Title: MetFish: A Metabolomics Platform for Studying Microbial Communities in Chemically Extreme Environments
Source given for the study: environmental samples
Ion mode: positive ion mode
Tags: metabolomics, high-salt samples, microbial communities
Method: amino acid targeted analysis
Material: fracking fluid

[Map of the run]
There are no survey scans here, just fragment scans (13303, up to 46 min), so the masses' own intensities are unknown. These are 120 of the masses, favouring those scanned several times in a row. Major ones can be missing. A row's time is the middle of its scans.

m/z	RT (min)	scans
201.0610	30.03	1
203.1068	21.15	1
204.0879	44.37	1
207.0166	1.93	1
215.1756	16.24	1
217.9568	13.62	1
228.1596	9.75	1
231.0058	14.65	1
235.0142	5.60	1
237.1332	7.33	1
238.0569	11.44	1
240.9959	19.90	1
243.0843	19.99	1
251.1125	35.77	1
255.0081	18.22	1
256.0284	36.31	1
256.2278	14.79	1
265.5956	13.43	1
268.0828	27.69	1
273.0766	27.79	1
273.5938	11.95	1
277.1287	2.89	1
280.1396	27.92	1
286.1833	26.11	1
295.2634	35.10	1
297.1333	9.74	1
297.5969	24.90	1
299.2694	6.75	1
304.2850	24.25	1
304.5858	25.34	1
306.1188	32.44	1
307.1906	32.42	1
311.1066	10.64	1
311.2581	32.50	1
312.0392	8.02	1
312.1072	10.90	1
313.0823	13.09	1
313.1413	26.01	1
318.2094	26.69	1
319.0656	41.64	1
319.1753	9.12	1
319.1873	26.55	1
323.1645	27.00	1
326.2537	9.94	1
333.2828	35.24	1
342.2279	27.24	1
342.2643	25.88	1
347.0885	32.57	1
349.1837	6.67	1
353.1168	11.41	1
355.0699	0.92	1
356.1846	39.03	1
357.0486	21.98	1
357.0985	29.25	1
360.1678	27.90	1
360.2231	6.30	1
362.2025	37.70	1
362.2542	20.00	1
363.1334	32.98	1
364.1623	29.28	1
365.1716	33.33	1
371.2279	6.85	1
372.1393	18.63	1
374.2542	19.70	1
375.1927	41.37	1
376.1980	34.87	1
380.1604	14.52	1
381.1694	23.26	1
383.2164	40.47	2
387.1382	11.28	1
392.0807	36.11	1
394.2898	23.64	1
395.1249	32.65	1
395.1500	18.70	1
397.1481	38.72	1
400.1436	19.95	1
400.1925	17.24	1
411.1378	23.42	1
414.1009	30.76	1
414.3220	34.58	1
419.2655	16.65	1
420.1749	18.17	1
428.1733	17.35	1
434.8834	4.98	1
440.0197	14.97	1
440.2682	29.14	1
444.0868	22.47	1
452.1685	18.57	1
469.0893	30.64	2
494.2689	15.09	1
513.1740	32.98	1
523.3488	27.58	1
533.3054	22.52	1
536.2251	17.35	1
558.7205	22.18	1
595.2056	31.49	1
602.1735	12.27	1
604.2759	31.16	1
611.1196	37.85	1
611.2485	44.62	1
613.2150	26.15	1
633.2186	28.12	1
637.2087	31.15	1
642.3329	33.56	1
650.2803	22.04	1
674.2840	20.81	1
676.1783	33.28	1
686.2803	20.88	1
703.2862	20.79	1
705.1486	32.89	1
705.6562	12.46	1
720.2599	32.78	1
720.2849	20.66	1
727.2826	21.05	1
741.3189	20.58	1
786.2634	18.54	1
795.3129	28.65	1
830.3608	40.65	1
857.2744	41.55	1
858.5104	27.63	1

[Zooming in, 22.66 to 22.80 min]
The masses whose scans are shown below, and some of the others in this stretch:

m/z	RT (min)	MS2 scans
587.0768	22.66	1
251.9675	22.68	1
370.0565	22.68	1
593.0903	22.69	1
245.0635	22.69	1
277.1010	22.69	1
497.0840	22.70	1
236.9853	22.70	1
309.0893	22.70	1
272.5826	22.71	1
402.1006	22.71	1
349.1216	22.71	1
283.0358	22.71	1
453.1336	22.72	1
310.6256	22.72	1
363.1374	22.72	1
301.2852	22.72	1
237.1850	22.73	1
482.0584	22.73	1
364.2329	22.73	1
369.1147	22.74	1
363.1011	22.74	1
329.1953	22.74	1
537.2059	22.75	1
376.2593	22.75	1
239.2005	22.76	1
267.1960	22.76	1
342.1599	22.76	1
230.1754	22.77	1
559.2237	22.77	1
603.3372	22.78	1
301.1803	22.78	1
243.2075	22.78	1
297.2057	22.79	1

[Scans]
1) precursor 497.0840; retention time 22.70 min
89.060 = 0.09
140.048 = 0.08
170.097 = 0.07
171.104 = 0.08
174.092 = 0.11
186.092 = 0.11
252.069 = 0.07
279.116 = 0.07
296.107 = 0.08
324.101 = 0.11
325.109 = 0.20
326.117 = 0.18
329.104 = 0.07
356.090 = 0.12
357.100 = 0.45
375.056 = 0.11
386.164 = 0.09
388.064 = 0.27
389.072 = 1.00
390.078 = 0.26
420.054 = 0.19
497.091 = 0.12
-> By mass alone: 89.060 C4H9O2+. Formula: undetermined. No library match.

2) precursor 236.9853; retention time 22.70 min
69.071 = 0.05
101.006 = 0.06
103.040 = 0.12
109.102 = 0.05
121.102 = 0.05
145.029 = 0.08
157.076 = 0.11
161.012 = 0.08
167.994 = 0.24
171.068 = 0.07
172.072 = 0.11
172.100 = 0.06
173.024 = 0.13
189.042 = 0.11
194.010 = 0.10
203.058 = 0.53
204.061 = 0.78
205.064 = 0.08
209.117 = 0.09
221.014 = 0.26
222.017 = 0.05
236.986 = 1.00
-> Formula: undetermined. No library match.

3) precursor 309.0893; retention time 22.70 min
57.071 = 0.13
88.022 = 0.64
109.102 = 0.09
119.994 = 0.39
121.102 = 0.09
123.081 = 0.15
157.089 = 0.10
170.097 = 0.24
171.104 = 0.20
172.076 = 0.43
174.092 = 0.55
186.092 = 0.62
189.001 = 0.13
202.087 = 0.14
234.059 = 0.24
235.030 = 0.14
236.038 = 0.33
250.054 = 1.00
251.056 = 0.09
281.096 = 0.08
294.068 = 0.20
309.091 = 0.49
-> Losses from the precursor: C2H5NO2 to 234.059. By mass alone: 121.102 C9H13+, 109.102 C8H13+, 57.071 C4H9+. Formula: undetermined. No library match.

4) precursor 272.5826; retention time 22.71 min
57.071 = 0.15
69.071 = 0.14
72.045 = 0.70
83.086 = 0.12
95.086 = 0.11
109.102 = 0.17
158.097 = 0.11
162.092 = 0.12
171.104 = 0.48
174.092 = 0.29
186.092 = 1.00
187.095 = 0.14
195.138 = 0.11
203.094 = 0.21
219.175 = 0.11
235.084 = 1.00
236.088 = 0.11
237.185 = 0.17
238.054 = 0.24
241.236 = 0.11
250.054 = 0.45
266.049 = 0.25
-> By mass alone: 72.045 C3H6NO+, 69.071 C5H9+, 57.071 C4H9+. Formula: undetermined. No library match.

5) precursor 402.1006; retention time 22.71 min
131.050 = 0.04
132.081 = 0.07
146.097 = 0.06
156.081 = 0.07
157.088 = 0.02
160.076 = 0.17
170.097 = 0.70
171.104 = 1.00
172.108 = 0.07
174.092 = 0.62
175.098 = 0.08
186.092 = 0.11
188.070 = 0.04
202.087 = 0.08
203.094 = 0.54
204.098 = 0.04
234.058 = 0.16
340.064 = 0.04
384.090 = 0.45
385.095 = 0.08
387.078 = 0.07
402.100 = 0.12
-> Best ion formula, uncertain: C20H20NO6S+. (p = 0.75).
Peak assignments:
m/z 402.100 precursor
m/z 384.090 C20H18NO5S+ (loss of H2O)
m/z 203.094 C12H13NO2+•
m/z 202.087 C12H12NO2+
m/z 186.092 C12H12NO+
m/z 160.076 C10H10NO+
m/z 156.081 C11H10N+
m/z 146.097 C10H12N+
m/z 132.081 C9H10N+

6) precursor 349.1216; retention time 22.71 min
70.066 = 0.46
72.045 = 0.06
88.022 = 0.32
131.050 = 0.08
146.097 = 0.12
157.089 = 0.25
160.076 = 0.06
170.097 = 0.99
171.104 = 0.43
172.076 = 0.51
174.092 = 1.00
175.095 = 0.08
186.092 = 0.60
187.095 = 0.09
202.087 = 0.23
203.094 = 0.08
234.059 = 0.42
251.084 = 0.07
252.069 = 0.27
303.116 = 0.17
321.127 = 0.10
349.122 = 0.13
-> Tentatively CN(C)c1cccc2c(S(=O)(=O)N3CCCC3C(=O)O)cccc12 or a related isomer (C17H20N2O4S, [M+H]+). (p = 0.52). Likely class: Naphthalenes.
Peak assignments:
m/z 349.122 precursor
m/z 321.127 C16H21N2O3S+ (loss of CO)
m/z 234.059 C12H12NO2S+
m/z 202.087 C12H12NO2+
m/z 186.092 C12H12NO+
m/z 172.076 C11H10NO+
m/z 160.076 C10H10NO+
m/z 157.089 C11H11N+•
m/z 146.097 C10H12N+
m/z 131.050 C9H7O+
m/z 88.022 C3H6NS+
m/z 72.045 C3H6NO+
m/z 70.066 C4H8N+
Chance of each structure for C17H20N2O4S [M+H]+:
36% CN(C)c1cccc2c(S(=O)(=O)N3CCCC3C(=O)O)cccc12
64% other

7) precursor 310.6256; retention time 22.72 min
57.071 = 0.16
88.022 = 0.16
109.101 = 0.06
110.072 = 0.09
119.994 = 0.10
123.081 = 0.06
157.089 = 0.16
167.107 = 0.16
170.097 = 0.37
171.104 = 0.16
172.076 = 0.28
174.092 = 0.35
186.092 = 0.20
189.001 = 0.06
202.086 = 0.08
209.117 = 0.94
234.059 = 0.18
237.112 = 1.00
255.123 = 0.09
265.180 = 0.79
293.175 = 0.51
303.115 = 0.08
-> By mass alone: 110.072 C5H8N3+, 109.101 C8H13+, 57.071 C4H9+. Formula: undetermined. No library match.

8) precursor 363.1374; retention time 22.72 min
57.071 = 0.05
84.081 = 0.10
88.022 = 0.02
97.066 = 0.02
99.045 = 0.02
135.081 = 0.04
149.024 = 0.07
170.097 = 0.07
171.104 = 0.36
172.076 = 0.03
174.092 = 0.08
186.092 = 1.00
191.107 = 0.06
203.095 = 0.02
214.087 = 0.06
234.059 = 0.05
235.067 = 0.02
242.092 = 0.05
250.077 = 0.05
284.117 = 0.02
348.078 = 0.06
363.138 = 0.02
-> Ion C18H23N2O4S+, likely [M+H]+ of C18H22N2O4S; structure open. (p = 0.75).
Peak assignments:
m/z 363.138 precursor
m/z 234.059 C12H12NO2S+
m/z 214.087 C13H12NO2+
m/z 191.107 C12H15O2+
m/z 186.092 C12H12NO+
m/z 149.024 C8H5O3+
m/z 84.081 C5H10N+
m/z 57.071 C4H9+

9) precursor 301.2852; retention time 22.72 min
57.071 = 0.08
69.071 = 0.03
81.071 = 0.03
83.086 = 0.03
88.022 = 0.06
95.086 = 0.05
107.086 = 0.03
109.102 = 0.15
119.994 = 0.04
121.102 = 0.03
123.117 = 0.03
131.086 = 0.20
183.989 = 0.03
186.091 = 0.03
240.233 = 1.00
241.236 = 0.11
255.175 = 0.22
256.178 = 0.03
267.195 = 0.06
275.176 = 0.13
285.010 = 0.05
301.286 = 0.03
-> Ion C17H37N2O2+, likely [M+H]+ of C17H36N2O2; structure open. (p = 0.79).
Peak assignments:
m/z 301.286 precursor
m/z 240.233 C15H30NO+ (loss of C2H7NO)
m/z 131.086 C10H11+
m/z 109.102 C8H13+
m/z 95.086 C7H11+
m/z 57.071 C4H9+

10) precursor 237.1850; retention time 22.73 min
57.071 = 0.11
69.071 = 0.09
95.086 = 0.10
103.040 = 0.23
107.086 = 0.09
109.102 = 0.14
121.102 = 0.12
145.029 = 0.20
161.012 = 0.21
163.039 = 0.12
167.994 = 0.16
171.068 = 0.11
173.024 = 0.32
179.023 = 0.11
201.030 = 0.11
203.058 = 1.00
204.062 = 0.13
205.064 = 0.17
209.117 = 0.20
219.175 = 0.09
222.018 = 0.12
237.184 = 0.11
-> Composition C15H25O2+; not identified further.

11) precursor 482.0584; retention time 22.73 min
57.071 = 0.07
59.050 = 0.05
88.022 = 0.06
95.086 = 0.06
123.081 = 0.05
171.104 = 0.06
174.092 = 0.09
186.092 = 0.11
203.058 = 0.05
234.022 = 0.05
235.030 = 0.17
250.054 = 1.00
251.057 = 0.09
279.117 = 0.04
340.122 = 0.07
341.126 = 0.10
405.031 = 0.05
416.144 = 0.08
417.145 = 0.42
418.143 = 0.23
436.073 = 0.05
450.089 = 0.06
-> By mass alone: 95.086 C7H11+, 57.071 C4H9+. Formula: undetermined. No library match.

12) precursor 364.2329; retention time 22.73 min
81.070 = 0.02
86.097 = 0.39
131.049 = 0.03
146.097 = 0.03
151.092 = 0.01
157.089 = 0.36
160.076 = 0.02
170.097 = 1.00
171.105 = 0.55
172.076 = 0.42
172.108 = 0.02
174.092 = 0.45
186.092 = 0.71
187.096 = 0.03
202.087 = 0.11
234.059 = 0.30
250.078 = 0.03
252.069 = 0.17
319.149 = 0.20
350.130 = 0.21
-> Tentative formulas, best first: C17H34NO7+, score 0.66. If C17H34NO7+: assigned ions: 186.092 C12H12NO+, 172.076 C11H10NO+. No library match.

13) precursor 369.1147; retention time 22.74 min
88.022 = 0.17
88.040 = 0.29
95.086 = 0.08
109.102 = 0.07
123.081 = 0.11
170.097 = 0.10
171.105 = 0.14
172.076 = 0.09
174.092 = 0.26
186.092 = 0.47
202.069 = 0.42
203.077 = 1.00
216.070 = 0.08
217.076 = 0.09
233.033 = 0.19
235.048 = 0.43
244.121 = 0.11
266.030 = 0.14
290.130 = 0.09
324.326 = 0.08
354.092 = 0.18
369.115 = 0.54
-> By mass alone: 123.081 C8H11O+, 109.102 C8H13+, 95.086 C7H11+, 88.040 C3H6NO2+. Formula: undetermined. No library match.

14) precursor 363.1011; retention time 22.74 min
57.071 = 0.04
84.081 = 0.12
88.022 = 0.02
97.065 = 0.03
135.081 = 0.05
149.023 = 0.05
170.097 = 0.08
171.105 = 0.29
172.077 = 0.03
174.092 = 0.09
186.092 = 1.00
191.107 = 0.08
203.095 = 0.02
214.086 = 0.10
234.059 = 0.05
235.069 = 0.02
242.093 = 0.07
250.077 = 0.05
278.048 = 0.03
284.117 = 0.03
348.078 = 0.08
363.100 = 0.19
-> Tentative formulas, best first: C17H19N2O5S+, score 0.63. Top candidate: [M+H]+ of C17H18N2O5S. If C17H19N2O5S+: peaks explained: 234.059 C12H12NO2S+, 214.086 C13H12NO2+, 191.107 C12H15O2+, 186.092 C12H12NO+, 149.023 C8H5O3+, 135.081 C9H11O+, 84.081 C5H10N+, 57.071 C4H9+. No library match.

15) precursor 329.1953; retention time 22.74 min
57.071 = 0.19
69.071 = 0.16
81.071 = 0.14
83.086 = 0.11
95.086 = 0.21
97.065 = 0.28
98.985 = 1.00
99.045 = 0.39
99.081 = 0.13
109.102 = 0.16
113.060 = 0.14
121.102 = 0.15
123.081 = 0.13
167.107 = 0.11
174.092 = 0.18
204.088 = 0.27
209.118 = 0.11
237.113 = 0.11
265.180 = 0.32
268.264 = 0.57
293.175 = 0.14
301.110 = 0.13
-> Losses from the precursor: 2 H2O to 293.175, CH2O2 + H2O to 265.180. By mass alone: 121.102 C9H13+, 113.060 C6H9O2+, 109.102 C8H13+, 99.081 C6H11O+, 99.045 C5H7O2+, 97.065 C6H9O+, 95.086 C7H11+, 83.086 C6H11+, 81.071 C6H9+, 69.071 C5H9+, 57.071 C4H9+. Formula: undetermined. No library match.

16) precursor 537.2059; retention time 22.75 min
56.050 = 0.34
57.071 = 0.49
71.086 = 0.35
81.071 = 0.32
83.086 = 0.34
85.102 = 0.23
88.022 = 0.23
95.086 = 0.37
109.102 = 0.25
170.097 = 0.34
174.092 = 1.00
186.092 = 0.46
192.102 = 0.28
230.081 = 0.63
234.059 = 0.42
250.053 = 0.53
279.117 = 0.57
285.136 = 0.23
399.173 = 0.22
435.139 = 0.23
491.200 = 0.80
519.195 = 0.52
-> Best ion formula, uncertain: C29H33N2O6S+. (p = 0.57).
Peak assignments:
m/z 519.195 C29H31N2O5S+ (loss of H2O)
m/z 435.139 C24H23N2O4S+
m/z 399.173 C25H23N2O3+
m/z 285.136 C17H19NO3+•
m/z 279.117 C14H19N2O2S+
m/z 234.059 C12H12NO2S+
m/z 192.102 C11H14NO2+
m/z 186.092 C12H12NO+
m/z 109.102 C8H13+
m/z 95.086 C7H11+
m/z 88.022 C3H6NS+
m/z 85.102 C6H13+
m/z 83.086 C6H11+
m/z 81.071 C6H9+
m/z 71.086 C5H11+
m/z 57.071 C4H9+
m/z 56.050 C3H6N+

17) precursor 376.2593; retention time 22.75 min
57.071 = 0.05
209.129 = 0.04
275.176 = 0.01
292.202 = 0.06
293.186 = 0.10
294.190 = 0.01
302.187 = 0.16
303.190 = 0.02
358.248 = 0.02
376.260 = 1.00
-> Likely CC(C)(C)C(=O)Nc1cc(NC(=O)C(C)(C)C)cc(NC(=O)C(C)(C)C)c1 (C21H33N3O3, [M+H]+). (p = 0.76).
Peak assignments:
m/z 376.260 precursor
m/z 302.187 C17H24N3O2+ (loss of C4H10O)
m/z 292.202 C16H26N3O2+ (loss of C5H8O)
m/z 275.176 C16H23N2O2+
m/z 209.129 C11H17N2O2+
m/z 57.071 C4H9+
Chance of each structure for C21H33N3O3 [M+H]+:
76% CC(C)(C)C(=O)Nc1cc(NC(=O)C(C)(C)C)cc(NC(=O)C(C)(C)C)c1
24% other

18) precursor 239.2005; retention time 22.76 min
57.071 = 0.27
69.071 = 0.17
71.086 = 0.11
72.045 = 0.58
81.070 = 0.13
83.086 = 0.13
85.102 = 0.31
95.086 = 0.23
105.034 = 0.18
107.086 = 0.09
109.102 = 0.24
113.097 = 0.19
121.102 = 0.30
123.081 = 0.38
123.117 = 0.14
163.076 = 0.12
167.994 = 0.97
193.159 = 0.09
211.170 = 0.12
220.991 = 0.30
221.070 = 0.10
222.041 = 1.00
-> Ion C15H27O2+, likely [M+H]+ of C15H26O2; structure open.

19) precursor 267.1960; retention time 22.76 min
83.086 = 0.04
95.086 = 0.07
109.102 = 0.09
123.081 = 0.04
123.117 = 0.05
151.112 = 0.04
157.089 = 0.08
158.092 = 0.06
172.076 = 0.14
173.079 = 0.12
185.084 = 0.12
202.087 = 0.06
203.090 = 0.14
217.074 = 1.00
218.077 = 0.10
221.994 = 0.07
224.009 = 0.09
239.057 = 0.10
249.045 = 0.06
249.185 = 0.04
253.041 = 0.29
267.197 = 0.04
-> Best ion formula, uncertain: C16H27O3+. Some main peaks are unassigned, so the spectrum may be mixed.

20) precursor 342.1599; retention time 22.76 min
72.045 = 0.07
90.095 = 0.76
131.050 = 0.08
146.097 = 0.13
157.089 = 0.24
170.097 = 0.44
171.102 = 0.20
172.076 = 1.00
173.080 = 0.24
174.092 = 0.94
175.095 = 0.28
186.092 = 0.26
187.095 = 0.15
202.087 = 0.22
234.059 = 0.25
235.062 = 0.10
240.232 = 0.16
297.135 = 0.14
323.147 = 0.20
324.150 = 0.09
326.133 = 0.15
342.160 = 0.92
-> By mass alone: 146.097 C10H12N+, 72.045 C3H6NO+. Formula: undetermined. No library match.

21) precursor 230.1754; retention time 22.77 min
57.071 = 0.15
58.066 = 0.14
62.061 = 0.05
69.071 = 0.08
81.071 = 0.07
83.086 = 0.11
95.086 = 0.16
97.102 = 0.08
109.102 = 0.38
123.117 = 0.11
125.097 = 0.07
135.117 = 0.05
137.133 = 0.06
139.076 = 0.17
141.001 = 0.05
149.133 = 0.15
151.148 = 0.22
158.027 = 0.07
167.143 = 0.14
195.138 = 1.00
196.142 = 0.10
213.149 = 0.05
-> Ion C12H24NO3+, likely [M+NH4]+ of C12H20O3; structure open. (p = 0.96).
Peak assignments:
m/z 213.149 C12H21O3+ (loss of NH3)
m/z 195.138 C12H19O2+ (loss of H2O + NH3)
m/z 167.143 C11H19O+ (loss of CH5NO2)
m/z 151.148 C11H19+ (loss of CH5NO3)
m/z 149.133 C11H17+
m/z 137.133 C10H17+ (loss of C2H7NO3)
m/z 135.117 C10H15+
m/z 125.097 C8H13O+
m/z 123.117 C9H15+
m/z 109.102 C8H13+
m/z 97.102 C7H13+
m/z 95.086 C7H11+
m/z 83.086 C6H11+
m/z 81.071 C6H9+
m/z 69.071 C5H9+
m/z 57.071 C4H9+

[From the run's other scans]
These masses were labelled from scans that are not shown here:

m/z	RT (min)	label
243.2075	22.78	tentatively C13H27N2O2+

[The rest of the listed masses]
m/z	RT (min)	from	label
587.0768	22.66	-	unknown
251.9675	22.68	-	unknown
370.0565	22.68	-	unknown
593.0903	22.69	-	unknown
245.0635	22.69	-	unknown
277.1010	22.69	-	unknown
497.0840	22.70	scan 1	unknown
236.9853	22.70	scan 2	unknown
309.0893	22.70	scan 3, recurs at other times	unknown (perhaps background, or a peak's tail)
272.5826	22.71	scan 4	unknown
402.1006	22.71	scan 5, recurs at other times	tentatively C20H20NO6S+ (perhaps background, or a peak's tail)
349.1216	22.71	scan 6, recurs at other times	tentatively CN(C)c1cccc2c(S(=O)(=O)N3CCCC3C(=O)O)cccc12 or an isomer, C17H20N2O4S [M+H]+ (perhaps background, or a peak's tail)
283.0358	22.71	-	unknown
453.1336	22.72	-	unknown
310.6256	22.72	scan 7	unknown
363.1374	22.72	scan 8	probably C18H22N2O4S [M+H]+
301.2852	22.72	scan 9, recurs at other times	probably C17H36N2O2 [M+H]+ (perhaps background, or a peak's tail)
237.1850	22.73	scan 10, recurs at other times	probably C15H25O2+ (perhaps background, or a peak's tail)
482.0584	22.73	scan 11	unknown
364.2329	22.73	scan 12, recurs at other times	unknown (perhaps background, or a peak's tail)
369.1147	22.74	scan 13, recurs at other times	unknown (perhaps background, or a peak's tail)
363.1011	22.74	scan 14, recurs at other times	unknown (perhaps background, or a peak's tail)
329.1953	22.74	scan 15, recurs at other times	unknown (perhaps background, or a peak's tail)
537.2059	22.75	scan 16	tentatively C29H33N2O6S+
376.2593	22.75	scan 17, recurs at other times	likely CC(C)(C)C(=O)Nc1cc(NC(=O)C(C)(C)C)cc(NC(=O)C(C)(C)C)c1, C21H33N3O3 [M+H]+, usually a lab contaminant (perhaps background, or a peak's tail)
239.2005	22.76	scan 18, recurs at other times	probably C15H26O2 [M+H]+ (perhaps background, or a peak's tail)
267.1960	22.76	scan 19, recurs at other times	tentatively C16H27O3+ (the spectrum may be mixed) (perhaps background, or a peak's tail)
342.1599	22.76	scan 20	unknown
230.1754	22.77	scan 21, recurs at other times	probably C12H20O3 [M+NH4]+ (perhaps background, or a peak's tail)
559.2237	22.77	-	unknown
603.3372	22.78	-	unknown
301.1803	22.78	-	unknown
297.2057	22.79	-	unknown